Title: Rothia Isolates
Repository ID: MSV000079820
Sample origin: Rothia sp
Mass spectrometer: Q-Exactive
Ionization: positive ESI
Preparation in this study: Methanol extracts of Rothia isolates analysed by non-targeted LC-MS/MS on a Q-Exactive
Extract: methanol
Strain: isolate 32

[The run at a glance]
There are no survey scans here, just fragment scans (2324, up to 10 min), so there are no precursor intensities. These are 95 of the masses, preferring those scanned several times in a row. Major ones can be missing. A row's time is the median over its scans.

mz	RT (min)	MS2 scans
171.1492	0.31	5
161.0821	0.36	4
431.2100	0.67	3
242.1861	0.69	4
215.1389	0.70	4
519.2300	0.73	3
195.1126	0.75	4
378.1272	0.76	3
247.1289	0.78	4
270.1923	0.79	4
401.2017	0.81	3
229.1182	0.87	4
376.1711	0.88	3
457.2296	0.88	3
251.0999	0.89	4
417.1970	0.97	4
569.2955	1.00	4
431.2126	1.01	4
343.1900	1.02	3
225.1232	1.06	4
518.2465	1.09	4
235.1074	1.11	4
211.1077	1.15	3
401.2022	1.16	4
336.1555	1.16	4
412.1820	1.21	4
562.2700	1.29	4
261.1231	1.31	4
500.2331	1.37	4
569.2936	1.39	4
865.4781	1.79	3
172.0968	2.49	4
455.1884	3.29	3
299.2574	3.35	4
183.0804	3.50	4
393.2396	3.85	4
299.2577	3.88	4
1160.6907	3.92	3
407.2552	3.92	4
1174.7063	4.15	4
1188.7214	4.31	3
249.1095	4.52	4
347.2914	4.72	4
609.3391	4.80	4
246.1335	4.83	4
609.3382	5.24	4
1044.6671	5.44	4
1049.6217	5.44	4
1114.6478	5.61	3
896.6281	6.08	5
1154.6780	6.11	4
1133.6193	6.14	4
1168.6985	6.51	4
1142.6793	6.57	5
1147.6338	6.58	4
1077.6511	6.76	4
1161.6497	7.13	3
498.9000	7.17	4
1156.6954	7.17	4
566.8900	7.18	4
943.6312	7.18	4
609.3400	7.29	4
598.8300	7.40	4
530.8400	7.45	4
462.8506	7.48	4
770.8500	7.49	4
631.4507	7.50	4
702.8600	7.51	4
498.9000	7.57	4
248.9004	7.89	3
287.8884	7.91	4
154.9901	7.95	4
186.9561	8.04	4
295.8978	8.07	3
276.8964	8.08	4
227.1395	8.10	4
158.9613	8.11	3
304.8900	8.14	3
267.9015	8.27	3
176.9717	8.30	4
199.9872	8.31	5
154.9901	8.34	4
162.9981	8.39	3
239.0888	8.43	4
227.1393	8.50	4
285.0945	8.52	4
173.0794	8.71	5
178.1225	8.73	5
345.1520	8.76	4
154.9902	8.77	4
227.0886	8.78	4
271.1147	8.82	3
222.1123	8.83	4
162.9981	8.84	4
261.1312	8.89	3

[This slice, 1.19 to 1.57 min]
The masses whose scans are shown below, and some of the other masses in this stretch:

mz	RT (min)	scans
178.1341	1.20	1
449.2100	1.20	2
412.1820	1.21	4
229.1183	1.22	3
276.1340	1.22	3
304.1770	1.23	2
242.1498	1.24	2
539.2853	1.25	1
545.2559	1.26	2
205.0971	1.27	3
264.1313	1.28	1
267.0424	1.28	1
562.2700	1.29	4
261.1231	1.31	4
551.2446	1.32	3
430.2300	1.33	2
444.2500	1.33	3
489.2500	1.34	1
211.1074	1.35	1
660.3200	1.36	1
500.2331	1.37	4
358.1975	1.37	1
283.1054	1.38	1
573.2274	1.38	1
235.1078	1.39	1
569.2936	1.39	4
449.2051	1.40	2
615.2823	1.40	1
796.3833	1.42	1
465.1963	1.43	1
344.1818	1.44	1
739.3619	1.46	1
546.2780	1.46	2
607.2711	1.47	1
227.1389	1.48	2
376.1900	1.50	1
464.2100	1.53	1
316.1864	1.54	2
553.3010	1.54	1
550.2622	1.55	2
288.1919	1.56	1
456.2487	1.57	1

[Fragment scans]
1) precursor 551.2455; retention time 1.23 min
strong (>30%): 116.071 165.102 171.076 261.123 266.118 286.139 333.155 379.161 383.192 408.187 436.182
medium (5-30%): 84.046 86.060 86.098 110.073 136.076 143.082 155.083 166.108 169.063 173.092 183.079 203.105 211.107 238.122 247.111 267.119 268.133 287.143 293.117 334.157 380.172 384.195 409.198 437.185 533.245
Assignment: Ion C24H35N6O9+, likely [M+H]+ of C24H34N6O9; structure open. Likely class: Polypeptides.
Annotated peaks: m/z 436.182 C19H26N5O7+; m/z 408.187 C18H26N5O6+; m/z 383.192 C17H27N4O6+; m/z 380.172 C19H26NO7+; m/z 379.161 C17H23N4O6+; m/z 293.117 C19H17O3+; m/z 286.139 C12H20N3O5+; m/z 268.133 C17H18NO2+; m/z 266.118 C17H16NO2+; m/z 261.123 C14H17N2O3+; m/z 247.111 C18H15O+; m/z 211.107 C10H15N2O3+; m/z 183.079 C11H9N3+•; m/z 173.092 C7H13N2O3+; m/z 171.076 C7H11N2O3+; m/z 165.102 C9H13N2O+; m/z 143.082 C6H11N2O2+; m/z 136.076 C8H10NO+; m/z 116.071 C5H10NO2+; m/z 86.060 C4H8NO+
Possible structures for C24H34N6O9 [M+H]+ (probability): 22% O=C1CCC(C(=O)NCC(=O)N2CCCC2C(=O)N2CC(O)CC2C(=O)NCC(=O)N2CCCC2C(=O)O)N1 (in silico); 78% none of these

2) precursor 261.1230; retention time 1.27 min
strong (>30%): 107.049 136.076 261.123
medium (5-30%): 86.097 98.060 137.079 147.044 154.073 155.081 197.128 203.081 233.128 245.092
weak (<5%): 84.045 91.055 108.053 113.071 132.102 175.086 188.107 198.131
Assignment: [M+H]+ of C14H16N2O3: cyclo(tyrosyl-prolyl), O=C1NC(Cc2ccc(O)cc2)C(=O)N2CCCC12, or an isomer much like it. Likely class: Carboxylic acids and derivatives.
Annotated peaks: m/z 261.123 C14H17N2O3+ precursor; m/z 245.092 C13H13N2O3+ loss of CH4; m/z 233.128 C13H17N2O2+ loss of CO; m/z 203.081 C11H11N2O2+ loss of C3H6O; m/z 188.107 C12H14NO+ loss of C2H3NO2; m/z 175.086 C10H11N2O+ loss of C4H6O2; m/z 155.081 C7H11N2O2+; m/z 154.073 C7H10N2O2+•; m/z 147.044 C9H7O2+; m/z 136.076 C8H10NO+; m/z 113.071 C5H9N2O+; m/z 107.049 C7H7O+; m/z 98.060 C5H8NO+; m/z 91.055 C7H7+; m/z 86.097 C5H12N+; m/z 84.045 C4H6NO+

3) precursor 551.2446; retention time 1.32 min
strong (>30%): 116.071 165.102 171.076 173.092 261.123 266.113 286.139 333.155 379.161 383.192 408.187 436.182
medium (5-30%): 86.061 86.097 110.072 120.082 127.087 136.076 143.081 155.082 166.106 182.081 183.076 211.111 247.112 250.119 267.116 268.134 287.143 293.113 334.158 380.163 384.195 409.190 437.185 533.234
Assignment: Ion C24H35N6O9+, likely [M+H]+ of C24H34N6O9; structure open. Likely class: Polypeptides.
Annotated peaks: m/z 533.234 C24H33N6O8+ loss of H2O; m/z 436.182 C19H26N5O7+; m/z 408.187 C18H26N5O6+; m/z 383.192 C17H27N4O6+; m/z 379.161 C17H23N4O6+; m/z 293.113 C14H17N2O5+; m/z 286.139 C12H20N3O5+; m/z 268.134 C17H18NO2+; m/z 266.113 C12H16N3O4+; m/z 261.123 C14H17N2O3+; m/z 250.119 C12H16N3O3+; m/z 247.112 C18H15O+; m/z 183.076 C8H11N2O3+; m/z 182.081 C9H12NO3+; m/z 173.092 C7H13N2O3+; m/z 171.076 C7H11N2O3+; m/z 165.102 C9H13N2O+; m/z 155.082 C7H11N2O2+; m/z 143.081 C6H11N2O2+; m/z 136.076 C8H10NO+; m/z 127.087 C6H11N2O+; m/z 116.071 C5H10NO2+; m/z 110.072 C5H8N3+; m/z 86.097 C5H12N+; m/z 86.061 C4H8NO+
Possible structures for C24H34N6O9 [M+H]+ (probability): 22% O=C1CCC(C(=O)NCC(=O)N2CCCC2C(=O)N2CC(O)CC2C(=O)NCC(=O)N2CCCC2C(=O)O)N1 (in silico); 78% none of these

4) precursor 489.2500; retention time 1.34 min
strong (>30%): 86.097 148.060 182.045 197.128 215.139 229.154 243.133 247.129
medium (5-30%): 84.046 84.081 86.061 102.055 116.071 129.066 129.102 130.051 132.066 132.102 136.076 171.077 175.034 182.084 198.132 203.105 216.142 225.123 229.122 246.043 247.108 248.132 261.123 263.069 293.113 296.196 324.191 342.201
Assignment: Low-mass fragments fit 171.077 C7H11N2O3+, 136.076 C8H10NO+, 132.102 C6H14NO2+, 132.066 C5H10NO3+, 129.102 C6H13N2O+, 129.066 C5H9N2O2+, 116.071 C5H10NO2+, 102.055 C4H8NO2+, 86.097 C5H12N+, 86.061 C4H8NO+, 84.081 C5H10N+. Possible markers: 86.097 (leucine or isoleucine immonium).

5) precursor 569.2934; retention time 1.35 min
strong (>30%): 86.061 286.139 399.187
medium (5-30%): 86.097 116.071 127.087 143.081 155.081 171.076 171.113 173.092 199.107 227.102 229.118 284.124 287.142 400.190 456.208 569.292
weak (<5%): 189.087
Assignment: Tentative composition C25H41N6O9+. Likely class: Polypeptides.
Annotated peaks: m/z 569.292 C25H41N6O9+ precursor; m/z 456.208 C19H30N5O8+; m/z 399.187 C17H27N4O7+; m/z 286.139 C12H20N3O5+; m/z 284.124 C12H18N3O5+; m/z 229.118 C10H17N2O4+; m/z 227.102 C10H15N2O4+; m/z 199.107 C9H15N2O3+; m/z 189.087 C7H13N2O4+; m/z 173.092 C7H13N2O3+; m/z 171.113 C8H15N2O2+; m/z 171.076 C7H11N2O3+; m/z 155.081 C7H11N2O2+; m/z 143.081 C6H11N2O2+; m/z 127.087 C6H11N2O+; m/z 116.071 C5H10NO2+; m/z 86.097 C5H12N+; m/z 86.061 C4H8NO+

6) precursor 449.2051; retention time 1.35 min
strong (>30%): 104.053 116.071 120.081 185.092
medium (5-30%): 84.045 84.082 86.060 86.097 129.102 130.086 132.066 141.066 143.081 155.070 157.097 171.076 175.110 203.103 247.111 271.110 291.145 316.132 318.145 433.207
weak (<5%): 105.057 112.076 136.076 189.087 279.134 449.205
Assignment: Tentatively CSCCC(NC(=O)C(NC(=O)C(N)C(C)O)C(C)O)C(=O)N1CCCC1C(=O)O or a related isomer (C18H32N4O7S, [M+H]+).
Annotated peaks: m/z 449.205 C18H33N4O7S+ precursor; m/z 318.145 C16H20N3O4+; m/z 316.132 C13H22N3O4S+; m/z 291.145 C13H23O7+; m/z 279.134 C14H19N2O4+; m/z 271.110 C12H19N2O3S+; m/z 247.111 C10H19N2O3S+; m/z 203.103 C8H15N2O4+; m/z 189.087 C7H13N2O4+; m/z 185.092 C8H13N2O3+; m/z 175.110 C10H13N3+•; m/z 171.076 C7H11N2O3+; m/z 157.097 C7H13N2O2+; m/z 155.070 C8H11O3+; m/z 143.081 C6H11N2O2+; m/z 141.066 C6H9N2O2+; m/z 136.076 C8H10NO+; m/z 132.066 C5H10NO3+; m/z 130.086 C6H12NO2+; m/z 129.102 C6H13N2O+; m/z 120.081 C8H10N+; m/z 116.071 C5H10NO2+; m/z 112.076 C6H10NO+; m/z 104.053 C4H10NS+; m/z 86.097 C5H12N+; m/z 86.060 C4H8NO+; m/z 84.045 C4H6NO+
Possible structures for C18H32N4O7S [M+H]+ (probability): 23% CSCCC(NC(=O)C(NC(=O)C(N)C(C)O)C(C)O)C(=O)N1CCCC1C(=O)O; 3% CSCCC(N)C(=O)NC(C(=O)NC(C(=O)N1CCCC1C(=O)O)C(C)O)C(C)O (in silico); 74% none of these

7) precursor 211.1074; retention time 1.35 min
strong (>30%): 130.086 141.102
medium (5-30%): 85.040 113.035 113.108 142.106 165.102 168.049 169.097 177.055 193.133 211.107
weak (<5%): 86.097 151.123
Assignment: The ion is C10H15N2O3+.
Annotated peaks: m/z 211.107 C10H15N2O3+ precursor; m/z 169.097 C8H13N2O2+ loss of C2H2O; m/z 165.102 C9H13N2O+ loss of CH2O2; m/z 141.102 C7H13N2O+ loss of C3H2O2; m/z 130.086 C6H12NO2+ loss of C4H3NO; m/z 113.108 C6H13N2+ loss of C4H2O3; m/z 113.035 C4H5N2O2+ loss of C6H10O; m/z 86.097 C5H12N+; m/z 85.040 C3H5N2O+

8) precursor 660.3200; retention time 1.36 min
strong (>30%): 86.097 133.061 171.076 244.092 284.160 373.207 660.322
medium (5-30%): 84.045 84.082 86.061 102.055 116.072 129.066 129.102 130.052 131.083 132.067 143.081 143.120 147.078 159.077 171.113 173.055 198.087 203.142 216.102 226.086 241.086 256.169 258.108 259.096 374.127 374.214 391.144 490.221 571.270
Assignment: Ion C27H46N7O12+, likely [M+H]+ of C27H45N7O12; structure open. A better scan would help confirm this.
Annotated peaks: m/z 660.322 C27H46N7O12+ precursor; m/z 374.127 C8H20N7O10+; m/z 284.160 C13H22N3O4+; m/z 259.096 C15H15O4+; m/z 258.108 C10H16N3O5+; m/z 256.169 C17H22NO+; m/z 244.092 C9H14N3O5+; m/z 241.086 C15H13O3+; m/z 226.086 C14H12NO2+; m/z 216.102 C13H14NO2+; m/z 198.087 C8H12N3O3+; m/z 173.055 C6H9N2O4+; m/z 171.113 C8H15N2O2+; m/z 171.076 C7H11N2O3+; m/z 159.077 C6H11N2O3+; m/z 143.081 C6H11N2O2+; m/z 133.061 C4H9N2O3+; m/z 130.052 C8H6N2+•; m/z 129.102 C6H13N2O+; m/z 129.066 C5H9N2O2+; m/z 102.055 C4H8NO2+; m/z 86.097 C5H12N+; m/z 86.061 C4H8NO+; m/z 84.045 C4H6NO+

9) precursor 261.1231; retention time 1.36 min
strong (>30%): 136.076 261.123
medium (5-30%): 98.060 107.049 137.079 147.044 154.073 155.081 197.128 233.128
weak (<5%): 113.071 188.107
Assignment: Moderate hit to cyclo(tyrosyl-prolyl), O=C1C(Cc2ccc(O)cc2)N=C(O)C2CCCN12; C14H16N2O3 as [M+H]+. The formula is firmer than the structure. Compound class: Carboxylic acids and derivatives.
Annotated peaks: m/z 261.123 C14H17N2O3+ precursor; m/z 233.128 C13H17N2O2+ loss of CO; m/z 188.107 C12H14NO+ loss of C2H3NO2; m/z 155.081 C7H11N2O2+; m/z 147.044 C9H7O2+; m/z 136.076 C8H10NO+; m/z 113.071 C5H9N2O+; m/z 107.049 C7H7O+; m/z 98.060 C5H8NO+

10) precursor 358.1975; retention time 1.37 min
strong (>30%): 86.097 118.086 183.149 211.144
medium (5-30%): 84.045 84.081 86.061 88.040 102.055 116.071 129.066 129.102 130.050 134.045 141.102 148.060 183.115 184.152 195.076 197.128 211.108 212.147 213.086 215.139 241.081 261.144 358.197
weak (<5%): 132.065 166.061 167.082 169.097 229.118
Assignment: Tentative composition C16H28N3O6+.
Annotated peaks: m/z 358.197 C16H28N3O6+ precursor; m/z 261.144 C11H21N2O5+ loss of C5H7NO; m/z 241.081 C10H13N2O5+; m/z 229.118 C10H17N2O4+; m/z 215.139 C10H19N2O3+; m/z 213.086 C9H13N2O4+; m/z 211.144 C11H19N2O2+; m/z 211.108 C10H15N2O3+; m/z 197.128 C10H17N2O2+; m/z 195.076 C9H11N2O3+; m/z 183.149 C10H19N2O+; m/z 169.097 C8H13N2O2+; m/z 167.082 C8H11N2O2+; m/z 166.061 C7H8N3O2+; m/z 148.060 C5H10NO4+; m/z 141.102 C7H13N2O+; m/z 134.045 C4H8NO4+; m/z 132.065 C5H10NO3+; m/z 130.050 C5H8NO3+; m/z 129.102 C6H13N2O+; m/z 129.066 C5H9N2O2+; m/z 118.086 C5H12NO2+; m/z 116.071 C5H10NO2+; m/z 102.055 C4H8NO2+; m/z 88.040 C3H6NO2+; m/z 86.097 C5H12N+; m/z 86.061 C4H8NO+; m/z 84.081 C5H10N+; m/z 84.045 C4H6NO+

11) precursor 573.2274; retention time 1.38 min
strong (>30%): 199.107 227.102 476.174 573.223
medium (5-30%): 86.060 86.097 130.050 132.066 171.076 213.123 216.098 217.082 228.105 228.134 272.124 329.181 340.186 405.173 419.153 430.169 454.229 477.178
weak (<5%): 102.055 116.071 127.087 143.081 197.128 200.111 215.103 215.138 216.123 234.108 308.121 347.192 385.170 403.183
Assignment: Elutes with scan 1, and the two masses fit one molecule, C24H34N6O9, as [M+H]+ there and [M+Na]+ here. From this scan alone: Low-mass fragments fit 171.076 C7H11N2O3+, 143.081 C6H11N2O2+, 132.066 C5H10NO3+, 130.050 C5H8NO3+, 127.087 C6H11N2O+, 116.071 C5H10NO2+, 86.097 C5H12N+, 86.060 C4H8NO+. Possible markers: 86.097 (leucine or isoleucine immonium).

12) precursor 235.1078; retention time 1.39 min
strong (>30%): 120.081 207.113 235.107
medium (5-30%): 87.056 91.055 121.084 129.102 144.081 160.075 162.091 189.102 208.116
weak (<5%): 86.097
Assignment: Tentatively CYCLO(-PHE-SER), O=C1NC(Cc2ccccc2)C(=O)NC1CO or a related isomer (C12H14N2O3, [M+H]+). Likely class: Carboxylic acids and derivatives.
Annotated peaks: m/z 235.107 C12H15N2O3+ precursor; m/z 207.113 C11H15N2O2+ loss of CO; m/z 189.102 C11H13N2O+ loss of CH2O2; m/z 162.091 C10H12NO+ loss of C2H3NO2; m/z 160.075 C10H10NO+ loss of C2H5NO2; m/z 144.081 C10H10N+ loss of C2H5NO3; m/z 120.081 C8H10N+; m/z 91.055 C7H7+; m/z 87.056 C3H7N2O+

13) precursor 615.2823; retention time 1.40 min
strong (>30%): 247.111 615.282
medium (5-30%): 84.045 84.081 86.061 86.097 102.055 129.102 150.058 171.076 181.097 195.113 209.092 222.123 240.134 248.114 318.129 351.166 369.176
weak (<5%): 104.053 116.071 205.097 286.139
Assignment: Ion C26H43N6O9S+, likely [M+H]+ of C26H42N6O9S; structure open. Likely class: Polypeptides.
Annotated peaks: m/z 615.282 C26H43N6O9S+ precursor; m/z 369.176 C16H25N4O6+; m/z 286.139 C12H20N3O5+; m/z 240.134 C11H18N3O3+; m/z 222.123 C11H16N3O2+; m/z 209.092 C10H13N2O3+; m/z 205.097 C11H13N2O2+; m/z 195.113 C10H15N2O2+; m/z 181.097 C9H13N2O2+; m/z 171.076 C7H11N2O3+; m/z 150.058 C5H12NO2S+; m/z 129.102 C6H13N2O+; m/z 116.071 C5H10NO2+; m/z 104.053 C4H10NS+; m/z 102.055 C4H8NO2+; m/z 86.097 C5H12N+; m/z 86.061 C4H8NO+; m/z 84.081 C5H10N+; m/z 84.045 C4H6NO+
Possible structures for C26H42N6O9S [M+H]+ (probability): 23% CSCCC(NC(=O)C1CCCN1C(=O)C(CCC(=O)O)NC(=O)C(CCCCN)NC(=O)C1CCC(=O)N1)C(=O)O (in silico); 77% none of these

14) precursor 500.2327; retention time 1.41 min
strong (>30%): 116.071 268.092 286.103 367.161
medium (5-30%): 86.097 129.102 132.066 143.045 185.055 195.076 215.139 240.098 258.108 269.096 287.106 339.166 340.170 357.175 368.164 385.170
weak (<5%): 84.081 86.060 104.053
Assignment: Low-mass fragments fit 143.045 C5H7N2O3+, 132.066 C5H10NO3+, 129.102 C6H13N2O+, 116.071 C5H10NO2+, 86.097 C5H12N+.

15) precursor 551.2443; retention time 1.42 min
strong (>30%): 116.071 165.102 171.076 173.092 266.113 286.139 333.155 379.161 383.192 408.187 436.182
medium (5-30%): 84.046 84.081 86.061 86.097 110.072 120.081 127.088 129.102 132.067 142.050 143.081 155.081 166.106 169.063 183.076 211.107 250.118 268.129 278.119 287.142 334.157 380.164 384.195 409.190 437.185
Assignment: Ion C24H35N6O9+, likely [M+H]+ of C24H34N6O9; structure open. Likely class: Polypeptides.
Annotated peaks: m/z 436.182 C19H26N5O7+; m/z 408.187 C18H26N5O6+; m/z 383.192 C17H27N4O6+; m/z 379.161 C17H23N4O6+; m/z 286.139 C12H20N3O5+; m/z 278.119 C18H16NO2+; m/z 268.129 C12H18N3O4+; m/z 266.113 C12H16N3O4+; m/z 250.118 C12H16N3O3+; m/z 211.107 C10H15N2O3+; m/z 183.076 C8H11N2O3+; m/z 173.092 C7H13N2O3+; m/z 171.076 C7H11N2O3+; m/z 165.102 C9H13N2O+; m/z 155.081 C7H11N2O2+; m/z 143.081 C6H11N2O2+; m/z 142.050 C6H8NO3+; m/z 129.102 C6H13N2O+; m/z 120.081 C8H10N+; m/z 116.071 C5H10NO2+; m/z 110.072 C5H8N3+; m/z 86.097 C5H12N+; m/z 86.061 C4H8NO+; m/z 84.081 C5H10N+
Possible structures for C24H34N6O9 [M+H]+ (probability): 22% O=C1CCC(C(=O)NCC(=O)N2CCCC2C(=O)N2CC(O)CC2C(=O)NCC(=O)N2CCCC2C(=O)O)N1 (in silico); 78% none of these

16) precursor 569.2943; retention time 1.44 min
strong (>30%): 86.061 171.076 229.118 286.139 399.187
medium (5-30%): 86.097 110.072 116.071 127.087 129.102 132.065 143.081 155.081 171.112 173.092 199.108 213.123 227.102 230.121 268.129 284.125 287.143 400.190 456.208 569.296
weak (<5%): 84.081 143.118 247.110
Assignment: Ion C25H41N6O9+, likely [M+H]+ of C25H40N6O9; structure open.
Annotated peaks: m/z 569.296 C25H41N6O9+ precursor; m/z 456.208 C19H30N5O8+; m/z 399.187 C17H27N4O7+; m/z 286.139 C12H20N3O5+; m/z 284.125 C12H18N3O5+; m/z 268.129 C12H18N3O4+; m/z 229.118 C10H17N2O4+; m/z 227.102 C10H15N2O4+; m/z 213.123 C10H17N2O3+; m/z 199.108 C9H15N2O3+; m/z 173.092 C7H13N2O3+; m/z 171.112 C8H15N2O2+; m/z 171.076 C7H11N2O3+; m/z 155.081 C7H11N2O2+; m/z 143.118 C7H15N2O+; m/z 143.081 C6H11N2O2+; m/z 132.065 C5H10NO3+; m/z 129.102 C6H13N2O+; m/z 127.087 C6H11N2O+; m/z 116.071 C5H10NO2+; m/z 110.072 C5H8N3+; m/z 86.097 C5H12N+; m/z 86.061 C4H8NO+; m/z 84.081 C5H10N+
Possible structures for C25H40N6O9 [M+H]+ (probability): 8% CC(C)CC(NC(=O)CN)C(=O)N1CC(O)CC1C(=O)NCC(=O)N1CCCC1C(=O)N1CC(O)CC1C(=O)O (in silico); 3% CCC(C)C(NC(=O)CN)C(=O)N1CC(O)CC1C(=O)NCC(=O)N1CCCC1C(=O)N1CC(O)CC1C(=O)O (in silico); 89% none of these

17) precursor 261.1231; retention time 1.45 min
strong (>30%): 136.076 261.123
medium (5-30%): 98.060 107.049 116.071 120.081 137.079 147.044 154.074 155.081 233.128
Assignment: Formula C14H16N2O3, ion [M+H]+. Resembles cyclo(tyrosyl-prolyl) (O=C1C(Cc2ccc(O)cc2)N=C(O)C2CCCN12) but not peak for peak; possibly an isomer. (Organic acids and derivatives / Carboxylic acids and derivatives).
Annotated peaks: m/z 261.123 C14H17N2O3+ precursor; m/z 233.128 C13H17N2O2+ loss of CO; m/z 155.081 C7H11N2O2+; m/z 147.044 C9H7O2+; m/z 136.076 C8H10NO+; m/z 107.049 C7H7O+; m/z 98.060 C5H8NO+

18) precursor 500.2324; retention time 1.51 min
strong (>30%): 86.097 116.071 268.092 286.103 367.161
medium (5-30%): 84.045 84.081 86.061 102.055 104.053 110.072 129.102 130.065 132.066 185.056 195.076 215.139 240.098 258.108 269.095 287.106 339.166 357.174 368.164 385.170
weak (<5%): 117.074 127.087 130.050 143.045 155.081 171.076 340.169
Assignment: Tentative formulas, best first: C25H34N5O4S+, score 0.15. Low-mass fragments fit 132.066 C5H10NO3+, 130.065 C9H8N+, 129.102 C6H13N2O+, 116.071 C5H10NO2+, 110.072 C5H8N3+, 102.055 C4H8NO2+, 86.097 C5H12N+, 86.061 C4H8NO+, 84.081 C5H10N+, 84.045 C4H6NO+. Possible markers: 86.097 (leucine or isoleucine immonium), 84.081 (lysine or pipecolate immonium).

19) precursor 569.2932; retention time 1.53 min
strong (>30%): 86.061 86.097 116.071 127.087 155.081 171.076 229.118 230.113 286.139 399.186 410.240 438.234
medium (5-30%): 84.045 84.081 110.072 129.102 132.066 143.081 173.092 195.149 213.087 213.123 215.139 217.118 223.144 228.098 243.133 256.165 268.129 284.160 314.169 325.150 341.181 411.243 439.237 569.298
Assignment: Ion C25H41N6O9+, likely [M+H]+ of C25H40N6O9; structure open. A better scan would help confirm this.
Annotated peaks: m/z 569.298 C25H41N6O9+ precursor; m/z 438.234 C20H32N5O6+; m/z 286.139 C12H20N3O5+; m/z 284.160 C13H22N3O4+; m/z 268.129 C12H18N3O4+; m/z 256.165 C12H22N3O3+; m/z 243.133 C9H17N5O3+•; m/z 230.113 C9H16N3O4+; m/z 229.118 C10H17N2O4+; m/z 228.098 C9H14N3O4+; m/z 223.144 C12H19N2O2+; m/z 217.118 C9H17N2O4+; m/z 215.139 C10H19N2O3+; m/z 213.123 C10H17N2O3+; m/z 213.087 C9H13N2O4+; m/z 195.149 C11H19N2O+; m/z 173.092 C7H13N2O3+; m/z 171.076 C7H11N2O3+; m/z 155.081 C7H11N2O2+; m/z 143.081 C6H11N2O2+; m/z 132.066 C5H10NO3+; m/z 129.102 C6H13N2O+; m/z 127.087 C6H11N2O+; m/z 116.071 C5H10NO2+; m/z 110.072 C5H8N3+; m/z 86.097 C5H12N+; m/z 86.061 C4H8NO+; m/z 84.081 C5H10N+; m/z 84.045 C4H6NO+
Possible structures for C25H40N6O9 [M+H]+ (probability): 7% CC(C)CC(NC(=O)CN)C(=O)N1CC(O)CC1C(=O)NCC(=O)N1CCCC1C(=O)N1CC(O)CC1C(=O)O (in silico); 3% CCC(C)C(NC(=O)CN)C(=O)N1CC(O)CC1C(=O)NCC(=O)N1CCCC1C(=O)N1CC(O)CC1C(=O)O (in silico); 90% none of these

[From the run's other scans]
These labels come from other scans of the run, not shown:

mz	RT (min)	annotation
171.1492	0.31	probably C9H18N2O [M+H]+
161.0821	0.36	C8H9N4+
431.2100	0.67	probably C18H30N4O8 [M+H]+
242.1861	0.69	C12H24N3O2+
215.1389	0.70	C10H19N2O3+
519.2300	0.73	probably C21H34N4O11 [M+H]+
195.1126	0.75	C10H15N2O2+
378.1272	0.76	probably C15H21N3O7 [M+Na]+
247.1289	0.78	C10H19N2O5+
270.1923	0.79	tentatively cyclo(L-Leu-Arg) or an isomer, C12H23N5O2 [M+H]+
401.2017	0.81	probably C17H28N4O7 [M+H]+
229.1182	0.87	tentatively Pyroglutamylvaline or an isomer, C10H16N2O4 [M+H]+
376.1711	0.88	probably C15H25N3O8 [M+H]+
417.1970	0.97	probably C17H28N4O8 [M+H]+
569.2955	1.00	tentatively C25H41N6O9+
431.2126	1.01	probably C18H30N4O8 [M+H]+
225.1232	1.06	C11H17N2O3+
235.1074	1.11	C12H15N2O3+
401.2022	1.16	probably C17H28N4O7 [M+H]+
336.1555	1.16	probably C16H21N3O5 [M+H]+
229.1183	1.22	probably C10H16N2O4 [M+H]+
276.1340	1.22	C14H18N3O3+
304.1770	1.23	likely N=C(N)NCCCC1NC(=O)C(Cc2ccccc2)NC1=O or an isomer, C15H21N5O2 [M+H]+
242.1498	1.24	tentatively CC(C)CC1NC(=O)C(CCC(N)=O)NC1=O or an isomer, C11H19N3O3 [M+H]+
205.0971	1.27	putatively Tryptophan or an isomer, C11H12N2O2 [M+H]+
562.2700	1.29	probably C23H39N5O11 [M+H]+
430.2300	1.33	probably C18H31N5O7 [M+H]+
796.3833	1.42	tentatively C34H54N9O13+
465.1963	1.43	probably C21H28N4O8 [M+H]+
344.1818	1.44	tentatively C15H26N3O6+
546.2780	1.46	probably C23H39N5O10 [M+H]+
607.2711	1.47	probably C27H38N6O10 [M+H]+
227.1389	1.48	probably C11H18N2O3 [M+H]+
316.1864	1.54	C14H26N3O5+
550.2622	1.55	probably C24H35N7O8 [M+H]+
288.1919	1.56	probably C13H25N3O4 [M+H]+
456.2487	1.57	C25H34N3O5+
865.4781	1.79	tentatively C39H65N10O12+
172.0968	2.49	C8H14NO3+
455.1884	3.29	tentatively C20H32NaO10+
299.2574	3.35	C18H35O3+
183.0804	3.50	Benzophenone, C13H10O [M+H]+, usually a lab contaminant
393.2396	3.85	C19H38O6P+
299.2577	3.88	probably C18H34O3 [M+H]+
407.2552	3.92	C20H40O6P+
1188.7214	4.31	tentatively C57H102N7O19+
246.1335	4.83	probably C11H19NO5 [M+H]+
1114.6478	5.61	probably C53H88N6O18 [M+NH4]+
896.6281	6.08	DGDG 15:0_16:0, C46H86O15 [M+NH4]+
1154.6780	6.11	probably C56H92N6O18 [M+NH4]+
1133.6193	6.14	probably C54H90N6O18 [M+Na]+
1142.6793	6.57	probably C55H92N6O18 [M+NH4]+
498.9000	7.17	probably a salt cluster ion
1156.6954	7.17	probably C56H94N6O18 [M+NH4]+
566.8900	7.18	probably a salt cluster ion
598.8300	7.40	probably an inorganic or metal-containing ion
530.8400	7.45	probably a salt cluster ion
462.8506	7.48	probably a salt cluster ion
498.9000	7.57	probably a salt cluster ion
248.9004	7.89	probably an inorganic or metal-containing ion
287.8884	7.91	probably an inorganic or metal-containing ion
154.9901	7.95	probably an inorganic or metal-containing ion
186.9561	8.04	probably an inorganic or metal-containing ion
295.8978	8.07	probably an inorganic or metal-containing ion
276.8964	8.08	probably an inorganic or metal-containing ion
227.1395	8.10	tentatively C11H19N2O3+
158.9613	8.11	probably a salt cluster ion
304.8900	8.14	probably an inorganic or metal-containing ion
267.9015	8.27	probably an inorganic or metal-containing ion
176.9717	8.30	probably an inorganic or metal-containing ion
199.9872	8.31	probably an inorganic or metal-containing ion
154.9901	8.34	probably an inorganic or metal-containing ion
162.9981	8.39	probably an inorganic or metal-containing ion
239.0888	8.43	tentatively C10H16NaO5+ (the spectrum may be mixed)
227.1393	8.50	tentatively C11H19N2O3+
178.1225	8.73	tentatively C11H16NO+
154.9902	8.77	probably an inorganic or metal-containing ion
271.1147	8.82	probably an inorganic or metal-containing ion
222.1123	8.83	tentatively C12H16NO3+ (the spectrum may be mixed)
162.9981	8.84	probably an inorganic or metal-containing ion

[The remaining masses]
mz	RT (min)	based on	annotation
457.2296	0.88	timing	probably [2M+H]+ of the molecule that gives 229.1182 (tentatively Pyroglutamylvaline or an isomer)
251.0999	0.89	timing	probably [M+Na]+ of the molecule that gives 229.1182 (tentatively Pyroglutamylvaline or an isomer)
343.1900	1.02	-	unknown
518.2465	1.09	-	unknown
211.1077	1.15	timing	probably [M+H-H2O]+ of the molecule that gives 229.1183 (C10H16N2O4)
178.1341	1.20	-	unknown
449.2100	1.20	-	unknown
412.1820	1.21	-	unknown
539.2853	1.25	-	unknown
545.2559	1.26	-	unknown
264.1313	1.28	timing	probably [M+Na]+ of the molecule that gives 242.1498 (tentatively CC(C)CC1NC(=O)C(CCC(N)=O)NC1=O or an isomer)
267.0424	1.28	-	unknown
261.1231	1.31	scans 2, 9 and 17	cyclo(tyrosyl-prolyl) or an isomer, C14H16N2O3 [M+H]+
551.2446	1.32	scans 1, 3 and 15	probably C24H34N6O9 [M+H]+
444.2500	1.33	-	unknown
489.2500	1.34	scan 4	unknown
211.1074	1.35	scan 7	C10H15N2O3+
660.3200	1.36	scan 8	probably C27H45N7O12 [M+H]+
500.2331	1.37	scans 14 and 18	unknown
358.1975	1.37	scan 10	tentatively C16H28N3O6+
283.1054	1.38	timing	probably [M+Na]+ of the molecule that gives 261.1231 (cyclo(tyrosyl-prolyl) or an isomer)
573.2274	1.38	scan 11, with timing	probably [M+Na]+ of the molecule that gives 551.2446 (C24H34N6O9)
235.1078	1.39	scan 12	tentatively CYCLO(-PHE-SER) or an isomer, C12H14N2O3 [M+H]+
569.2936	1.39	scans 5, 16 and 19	probably C25H40N6O9 [M+H]+
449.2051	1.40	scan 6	tentatively CSCCC(NC(=O)C(NC(=O)C(N)C(C)O)C(C)O)C(=O)N1CCCC1C(=O)O or an isomer, C18H32N4O7S [M+H]+
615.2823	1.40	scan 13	probably C26H42N6O9S [M+H]+
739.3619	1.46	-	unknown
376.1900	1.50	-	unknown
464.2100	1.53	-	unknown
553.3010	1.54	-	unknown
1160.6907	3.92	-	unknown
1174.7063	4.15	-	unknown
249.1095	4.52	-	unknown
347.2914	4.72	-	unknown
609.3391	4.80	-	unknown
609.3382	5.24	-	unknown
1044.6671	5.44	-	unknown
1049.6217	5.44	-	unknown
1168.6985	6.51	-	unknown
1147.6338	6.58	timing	probably [M+Na]+ of the molecule that gives 1142.6793 (C55H92N6O18)
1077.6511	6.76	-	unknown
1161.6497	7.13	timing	probably [M+Na]+ of the molecule that gives 1156.6954 (C56H94N6O18)
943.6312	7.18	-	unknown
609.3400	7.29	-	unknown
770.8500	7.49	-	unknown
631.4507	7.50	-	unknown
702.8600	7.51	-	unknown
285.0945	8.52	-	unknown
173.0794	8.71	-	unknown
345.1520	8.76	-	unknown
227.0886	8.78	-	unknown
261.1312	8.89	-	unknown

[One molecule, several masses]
- At 0.87 min, 3 masses probably come from one molecule, tentatively Pyroglutamylvaline or an isomer (C10H16N2O4): 229.1182 [M+H]+, 251.0999 [M+Na]+ and 457.2296 [2M+H]+.
- At 1.22 min, 2 masses probably come from one molecule, C10H16N2O4: 229.1183 [M+H]+ and 211.1077 [M+H-H2O]+.
- At 1.24 min, 2 masses probably come from one molecule, tentatively CC(C)CC1NC(=O)C(CCC(N)=O)NC1=O or an isomer (C11H19N3O3): 242.1498 [M+H]+ and 264.1313 [M+Na]+.
- At 1.31 min, 2 masses probably come from one molecule, cyclo(tyrosyl-prolyl) or an isomer (C14H16N2O3): 261.1231 [M+H]+ and 283.1054 [M+Na]+.
- At 1.32 min, 2 masses probably come from one molecule, C24H34N6O9: 551.2446 [M+H]+ and 573.2274 [M+Na]+.
- At 6.57 min, 2 masses probably come from one molecule, C55H92N6O18: 1142.6793 [M+NH4]+ and 1147.6338 [M+Na]+.
- At 7.17 min, 2 masses probably come from one molecule, C56H94N6O18: 1156.6954 [M+NH4]+ and 1161.6497 [M+Na]+.